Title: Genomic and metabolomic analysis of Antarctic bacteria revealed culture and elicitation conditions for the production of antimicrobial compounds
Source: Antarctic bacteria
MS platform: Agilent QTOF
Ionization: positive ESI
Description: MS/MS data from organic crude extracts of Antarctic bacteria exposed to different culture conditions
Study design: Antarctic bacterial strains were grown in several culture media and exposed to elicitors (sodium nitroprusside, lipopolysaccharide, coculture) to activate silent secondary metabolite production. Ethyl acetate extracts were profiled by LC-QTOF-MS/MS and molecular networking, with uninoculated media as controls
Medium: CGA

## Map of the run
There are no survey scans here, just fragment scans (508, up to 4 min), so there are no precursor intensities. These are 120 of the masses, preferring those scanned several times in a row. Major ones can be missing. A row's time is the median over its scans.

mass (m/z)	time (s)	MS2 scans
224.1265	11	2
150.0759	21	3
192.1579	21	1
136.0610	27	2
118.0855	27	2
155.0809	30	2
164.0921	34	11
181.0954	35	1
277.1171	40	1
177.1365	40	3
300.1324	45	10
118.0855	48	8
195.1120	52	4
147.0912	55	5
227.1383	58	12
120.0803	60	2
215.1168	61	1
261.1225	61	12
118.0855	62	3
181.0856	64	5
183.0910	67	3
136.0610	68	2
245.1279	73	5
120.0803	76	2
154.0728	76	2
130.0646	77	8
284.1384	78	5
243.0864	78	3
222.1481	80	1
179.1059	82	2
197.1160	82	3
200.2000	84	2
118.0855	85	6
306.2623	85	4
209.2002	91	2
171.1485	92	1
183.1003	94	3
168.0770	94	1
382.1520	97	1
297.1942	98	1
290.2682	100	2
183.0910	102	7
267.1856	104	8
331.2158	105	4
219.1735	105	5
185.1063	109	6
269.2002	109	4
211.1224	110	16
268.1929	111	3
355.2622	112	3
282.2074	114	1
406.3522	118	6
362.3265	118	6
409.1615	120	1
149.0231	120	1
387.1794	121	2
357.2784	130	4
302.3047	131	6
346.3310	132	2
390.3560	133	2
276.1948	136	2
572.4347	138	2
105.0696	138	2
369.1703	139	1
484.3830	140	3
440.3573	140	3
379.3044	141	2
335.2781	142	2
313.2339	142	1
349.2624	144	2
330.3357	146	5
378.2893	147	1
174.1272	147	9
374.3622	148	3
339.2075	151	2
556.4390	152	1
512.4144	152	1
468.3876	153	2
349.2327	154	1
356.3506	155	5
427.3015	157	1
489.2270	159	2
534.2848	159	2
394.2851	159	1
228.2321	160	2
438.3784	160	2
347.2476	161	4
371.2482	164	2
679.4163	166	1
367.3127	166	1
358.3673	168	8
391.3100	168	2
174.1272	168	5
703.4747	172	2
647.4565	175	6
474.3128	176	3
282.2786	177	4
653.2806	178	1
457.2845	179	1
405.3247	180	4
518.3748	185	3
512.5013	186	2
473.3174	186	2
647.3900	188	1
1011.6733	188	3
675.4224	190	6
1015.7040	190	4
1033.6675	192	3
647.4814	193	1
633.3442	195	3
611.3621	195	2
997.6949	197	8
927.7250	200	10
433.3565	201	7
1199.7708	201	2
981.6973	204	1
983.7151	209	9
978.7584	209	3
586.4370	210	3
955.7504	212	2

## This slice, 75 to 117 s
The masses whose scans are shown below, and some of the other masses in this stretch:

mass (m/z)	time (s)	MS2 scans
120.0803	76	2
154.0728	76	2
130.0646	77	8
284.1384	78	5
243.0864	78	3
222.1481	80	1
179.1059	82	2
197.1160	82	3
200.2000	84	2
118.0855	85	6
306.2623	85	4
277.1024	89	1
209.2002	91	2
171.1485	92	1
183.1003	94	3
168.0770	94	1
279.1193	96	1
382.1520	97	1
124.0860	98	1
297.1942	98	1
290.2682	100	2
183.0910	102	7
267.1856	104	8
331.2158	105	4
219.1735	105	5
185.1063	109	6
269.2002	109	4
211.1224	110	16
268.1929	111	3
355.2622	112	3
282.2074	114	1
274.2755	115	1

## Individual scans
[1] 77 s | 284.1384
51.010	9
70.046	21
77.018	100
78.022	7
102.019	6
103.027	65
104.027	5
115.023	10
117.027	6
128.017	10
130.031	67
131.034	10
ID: Ion formula C16H18N3O2+; adduct and structure open. A better scan would help confirm this. Much of the strong signal is not assigned to this ion.

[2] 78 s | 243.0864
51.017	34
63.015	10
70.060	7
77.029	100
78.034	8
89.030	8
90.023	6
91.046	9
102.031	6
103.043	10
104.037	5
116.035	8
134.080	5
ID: Ion formula C12H11N4O2+; adduct and structure open. A better scan would help confirm this. Much of the strong signal is not assigned to this ion.

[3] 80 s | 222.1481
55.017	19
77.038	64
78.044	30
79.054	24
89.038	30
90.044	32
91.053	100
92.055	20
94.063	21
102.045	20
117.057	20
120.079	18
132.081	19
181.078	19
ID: Ion formula probably C13H20NO2+. (p = 0.72)

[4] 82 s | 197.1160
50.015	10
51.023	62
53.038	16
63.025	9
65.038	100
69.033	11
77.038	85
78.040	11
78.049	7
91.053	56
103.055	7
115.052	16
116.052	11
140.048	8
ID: Likely formula C11H16O3 ([M+H]+, ion C11H17O3+). (p = 0.84)

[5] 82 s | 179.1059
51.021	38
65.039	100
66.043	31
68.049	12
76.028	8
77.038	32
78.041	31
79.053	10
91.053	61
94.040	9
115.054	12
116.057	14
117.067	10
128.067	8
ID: Appears at about the same time as scan 4, and together they fit one molecule, C11H16O3, as [M+H]+ there and [M+H-H2O]+ here. So this ion is probably C11H15O2+.
Chance of each structure for C11H14O2 [M+H]+: Isopropyl phenylacetate, CC(C)OC(=O)Cc1ccccc1 17%; Propyl phenylacetate, CCCOC(=O)Cc1ccccc1 4%; Benzyl isobutyrate, CC(C)C(=O)OCc1ccccc1 3%; other 76%

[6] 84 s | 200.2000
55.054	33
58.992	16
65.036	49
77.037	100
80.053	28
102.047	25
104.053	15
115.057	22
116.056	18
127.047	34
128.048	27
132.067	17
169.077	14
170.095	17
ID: Ion formula probably C12H26NO+. Much of the strong signal is not assigned to this ion.

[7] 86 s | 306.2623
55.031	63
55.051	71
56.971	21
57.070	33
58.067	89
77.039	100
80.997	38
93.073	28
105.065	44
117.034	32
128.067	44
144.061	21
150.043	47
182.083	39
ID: Ion formula probably C16H36NO4+. A better scan would help confirm this. Much of the strong signal is not assigned to this ion.

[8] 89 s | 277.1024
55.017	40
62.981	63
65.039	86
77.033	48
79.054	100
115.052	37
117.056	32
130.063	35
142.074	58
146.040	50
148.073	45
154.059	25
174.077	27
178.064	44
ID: Losses from the precursor: C6H10O5 to 115.052. Fragments with one fitting formula: 65.039 C5H5+, 55.017 C3H3O+. No formula scored well. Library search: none.

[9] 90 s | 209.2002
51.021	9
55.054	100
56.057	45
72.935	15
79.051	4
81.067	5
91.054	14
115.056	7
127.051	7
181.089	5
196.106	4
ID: Ion formula C13H25N2+; adduct and structure open. A better scan would help confirm this. (p = 0.97)

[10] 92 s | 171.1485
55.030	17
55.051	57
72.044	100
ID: Likely formula C9H18N2O ([M+H]+, ion C9H19N2O+). (p = 0.91).
Chance of each structure for C9H18N2O [M+H]+: 3-Cyclohexyl-1,1-dimethylurea, CN(C)C(=O)NC1CCCCC1 30%; other 70%

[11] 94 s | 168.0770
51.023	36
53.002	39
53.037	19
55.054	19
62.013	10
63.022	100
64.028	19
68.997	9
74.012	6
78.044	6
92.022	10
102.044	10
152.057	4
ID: Ion formula probably C7H10N3O2+. A better scan would help confirm this. (p = 0.78).
Chance of each structure for C7H9N3O2 [M+H]+: (4-methyl-3-nitrophenyl)hydrazine, Cc1ccc(NN)cc1[N+](=O)[O-] 4%; N-amino-N-benzylnitramide, NN(Cc1ccccc1)[N+](=O)[O-] 3%; prop-2-ynyl 2-azidobutanoate, C#CCOC(=O)C(CC)N=[N+]=[N-] 3%; other 90%

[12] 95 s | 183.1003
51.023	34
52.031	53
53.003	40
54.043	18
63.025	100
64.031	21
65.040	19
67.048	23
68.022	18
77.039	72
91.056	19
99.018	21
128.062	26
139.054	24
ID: Ion formula probably C10H15O3+. Much of the strong signal is not assigned to this ion.

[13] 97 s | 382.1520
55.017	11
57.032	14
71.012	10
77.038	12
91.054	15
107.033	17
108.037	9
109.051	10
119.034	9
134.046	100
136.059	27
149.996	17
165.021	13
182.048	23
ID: Tentatively CSc1nc(NCC=C(C)C)c2ncn(C3OC(CO)C(O)C3O)c2n1 (C16H23N5O4S, [M+H]+). (p = 0.59).
Chance of each structure for C16H23N5O4S [M+H]+: CSc1nc(NCC=C(C)C)c2ncn(C3OC(CO)C(O)C3O)c2n1 59%; other 41%

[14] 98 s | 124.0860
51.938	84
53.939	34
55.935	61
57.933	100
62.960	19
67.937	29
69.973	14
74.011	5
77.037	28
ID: Reads as inorganic or metal-containing ion. (p = 0.80)

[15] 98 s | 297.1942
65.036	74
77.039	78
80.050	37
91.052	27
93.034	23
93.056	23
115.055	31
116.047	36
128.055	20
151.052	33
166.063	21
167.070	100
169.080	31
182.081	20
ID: Ion formula probably C19H25N2O+. A better scan would help confirm this. Much of the strong signal is not assigned to this ion.

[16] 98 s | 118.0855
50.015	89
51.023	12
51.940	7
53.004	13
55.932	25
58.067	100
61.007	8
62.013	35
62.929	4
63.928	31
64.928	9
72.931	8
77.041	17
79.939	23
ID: Ion formula C5H12NO2+; adduct and structure open. A better scan would help confirm this. Much of the strong signal is not assigned to this ion.

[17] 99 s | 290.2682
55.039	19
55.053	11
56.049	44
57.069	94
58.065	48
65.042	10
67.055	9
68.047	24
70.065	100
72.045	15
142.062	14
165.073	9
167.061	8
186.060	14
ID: Tentatively 2-[decyl-[2-(2-hydroxyethoxy)ethyl]amino]ethanol, CCCCCCCCCCN(CCO)CCOCCO or a related isomer (C16H35NO3, [M+H]+). (p = 0.50).
Chance of each structure for C16H35NO3 [M+H]+: 2-[decyl-[2-(2-hydroxyethoxy)ethyl]amino]ethanol, CCCCCCCCCCN(CCO)CCOCCO 43%; 2-[2-decoxyethyl(2-hydroxyethyl)amino]ethanol, CCCCCCCCCCOCCN(CCO)CCO 30%; other 27%

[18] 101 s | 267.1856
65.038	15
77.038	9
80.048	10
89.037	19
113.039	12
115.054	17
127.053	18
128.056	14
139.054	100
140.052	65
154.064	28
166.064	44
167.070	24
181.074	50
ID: Likely calcium adduct ion: CaC14H29NO+. (p = 0.55)

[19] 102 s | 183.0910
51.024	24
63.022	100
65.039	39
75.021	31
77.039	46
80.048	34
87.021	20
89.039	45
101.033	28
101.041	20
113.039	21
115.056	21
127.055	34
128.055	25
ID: Likely formula C12H10N2 ([M+H]+, ion C12H11N2+). (p = 0.94).
Chance of each structure for C12H10N2 [M+H]+: 5,10-dihydrophenazine, c1ccc2c(c1)Nc1ccccc1N2 19%; 9H-carbazol-3-amine, Nc1ccc2[nH]c3ccccc3c2c1 4%; other 77%

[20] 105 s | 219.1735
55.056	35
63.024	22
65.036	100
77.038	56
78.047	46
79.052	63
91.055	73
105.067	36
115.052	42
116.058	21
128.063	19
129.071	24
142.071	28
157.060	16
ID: Ion formula C15H23O+; adduct and structure open. A better scan would help confirm this. Much of the strong signal is not assigned to this ion.

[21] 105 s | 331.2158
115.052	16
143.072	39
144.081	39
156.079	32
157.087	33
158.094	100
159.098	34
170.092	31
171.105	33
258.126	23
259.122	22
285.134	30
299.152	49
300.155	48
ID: Ion formula probably C23H27N2+. Much of the strong signal is not assigned to this ion.

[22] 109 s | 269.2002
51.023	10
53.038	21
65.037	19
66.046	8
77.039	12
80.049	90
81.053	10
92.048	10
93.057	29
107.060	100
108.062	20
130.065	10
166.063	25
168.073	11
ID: [M+H]+ of C18H24N2, probably 6PPD, CC(C)CC(C)Nc1ccc(Nc2ccccc2)cc1. (p = 0.88). Likely class: Organonitrogen compounds.
Chance of each structure for C18H24N2 [M+H]+: 6PPD, CC(C)CC(C)Nc1ccc(Nc2ccccc2)cc1 88%; 4-N-hexan-2-yl-1-N-phenylbenzene-1,4-diamine, CCCCC(C)Nc1ccc(Nc2ccccc2)cc1 4%; other 8%

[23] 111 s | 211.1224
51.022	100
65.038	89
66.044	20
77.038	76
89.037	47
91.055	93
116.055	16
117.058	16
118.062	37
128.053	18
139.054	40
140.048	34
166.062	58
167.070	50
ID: Likely formula C14H14N2 ([M+H]+, ion C14H15N2+). (p = 0.87).
Chance of each structure for C14H14N2 [M+H]+: N,N-diphenylaziridin-1-amine, c1ccc(N(c2ccccc2)N2CC2)cc1 7%; 2-ethenyl-1,1-diphenylhydrazine, C=CNN(c1ccccc1)c1ccccc1 5%; other 88%

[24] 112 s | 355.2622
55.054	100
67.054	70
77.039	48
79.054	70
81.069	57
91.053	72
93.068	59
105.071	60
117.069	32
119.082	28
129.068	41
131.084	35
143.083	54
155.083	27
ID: Fragments with one fitting formula: 77.039 C6H5+, 55.054 C4H7+. No formula scored well. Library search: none.

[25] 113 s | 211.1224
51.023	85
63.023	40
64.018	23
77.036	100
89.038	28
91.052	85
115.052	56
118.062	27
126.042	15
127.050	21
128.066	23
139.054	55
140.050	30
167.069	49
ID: Likely formula C14H14N2 ([M+H]+, ion C14H15N2+). (p = 0.87).
Chance of each structure for C14H14N2 [M+H]+: N,N-diphenylaziridin-1-amine, c1ccc(N(c2ccccc2)N2CC2)cc1 7%; 2-ethenyl-1,1-diphenylhydrazine, C=CNN(c1ccccc1)c1ccccc1 5%; other 88%

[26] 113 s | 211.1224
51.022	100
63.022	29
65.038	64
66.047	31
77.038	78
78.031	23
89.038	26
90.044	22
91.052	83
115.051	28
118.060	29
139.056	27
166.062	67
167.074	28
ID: Likely formula C14H14N2 ([M+H]+, ion C14H15N2+). (p = 0.88).
Chance of each structure for C14H14N2 [M+H]+: N,N-diphenylaziridin-1-amine, c1ccc(N(c2ccccc2)N2CC2)cc1 7%; 2-ethenyl-1,1-diphenylhydrazine, C=CNN(c1ccccc1)c1ccccc1 5%; other 88%

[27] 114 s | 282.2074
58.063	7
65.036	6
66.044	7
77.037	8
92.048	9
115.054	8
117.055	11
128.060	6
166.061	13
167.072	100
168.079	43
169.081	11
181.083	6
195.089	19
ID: Reads as siloxane background ion. A better scan would help confirm this. (p = 0.93)

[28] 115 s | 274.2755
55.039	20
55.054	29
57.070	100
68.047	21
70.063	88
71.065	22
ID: Likely Lauryldiethanolamine, CCCCCCCCCCCCN(CCO)CCO or a close isomer (C16H35NO2, [M+H]+). (p = 0.83)

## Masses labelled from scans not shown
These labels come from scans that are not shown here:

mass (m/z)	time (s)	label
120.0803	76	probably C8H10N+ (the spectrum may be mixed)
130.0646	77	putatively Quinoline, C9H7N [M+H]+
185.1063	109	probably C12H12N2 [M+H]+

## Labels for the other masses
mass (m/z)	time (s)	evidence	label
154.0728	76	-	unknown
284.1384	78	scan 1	probably C16H18N3O2+ (the spectrum may be mixed)
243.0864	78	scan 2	probably C12H11N4O2+ (the spectrum may be mixed)
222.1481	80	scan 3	tentatively C13H20NO2+
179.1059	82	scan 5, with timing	probably [M+H-H2O]+ of the molecule that gives 197.1160 (C11H16O3)
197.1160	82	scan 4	probably C11H16O3 [M+H]+
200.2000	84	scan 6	tentatively C12H26NO+ (the spectrum may be mixed)
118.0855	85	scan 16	probably C5H12NO2+ (the spectrum may be mixed)
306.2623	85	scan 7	tentatively C16H36NO4+ (the spectrum may be mixed)
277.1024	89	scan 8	unknown
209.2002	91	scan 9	probably C13H25N2+
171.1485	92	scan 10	probably C9H18N2O [M+H]+
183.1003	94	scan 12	tentatively C10H15O3+ (the spectrum may be mixed)
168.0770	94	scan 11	tentatively C7H10N3O2+
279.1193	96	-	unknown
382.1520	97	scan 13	tentatively CSc1nc(NCC=C(C)C)c2ncn(C3OC(CO)C(O)C3O)c2n1, C16H23N5O4S [M+H]+
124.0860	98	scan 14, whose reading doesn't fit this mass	unknown
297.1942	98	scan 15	tentatively C19H25N2O+ (the spectrum may be mixed)
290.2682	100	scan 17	tentatively 2-[decyl-[2-(2-hydroxyethoxy)ethyl]amino]ethanol or an isomer, C16H35NO3 [M+H]+, usually a lab contaminant
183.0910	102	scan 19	probably C12H10N2 [M+H]+
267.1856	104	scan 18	probably a calcium adduct ion
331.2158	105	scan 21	tentatively C23H27N2+ (the spectrum may be mixed)
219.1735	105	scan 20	probably C15H23O+ (the spectrum may be mixed)
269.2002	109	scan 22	likely 6PPD, C18H24N2 [M+H]+, usually a lab contaminant
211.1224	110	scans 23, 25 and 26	probably C14H14N2 [M+H]+
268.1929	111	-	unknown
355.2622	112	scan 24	unknown
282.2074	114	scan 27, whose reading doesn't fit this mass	unknown
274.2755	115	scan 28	likely Lauryldiethanolamine or an isomer, C16H35NO2 [M+H]+, usually a lab contaminant

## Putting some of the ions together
- At 82 s, 2 masses probably come from one molecule, C11H16O3: 197.1160 [M+H]+ and 179.1059 [M+H-H2O]+.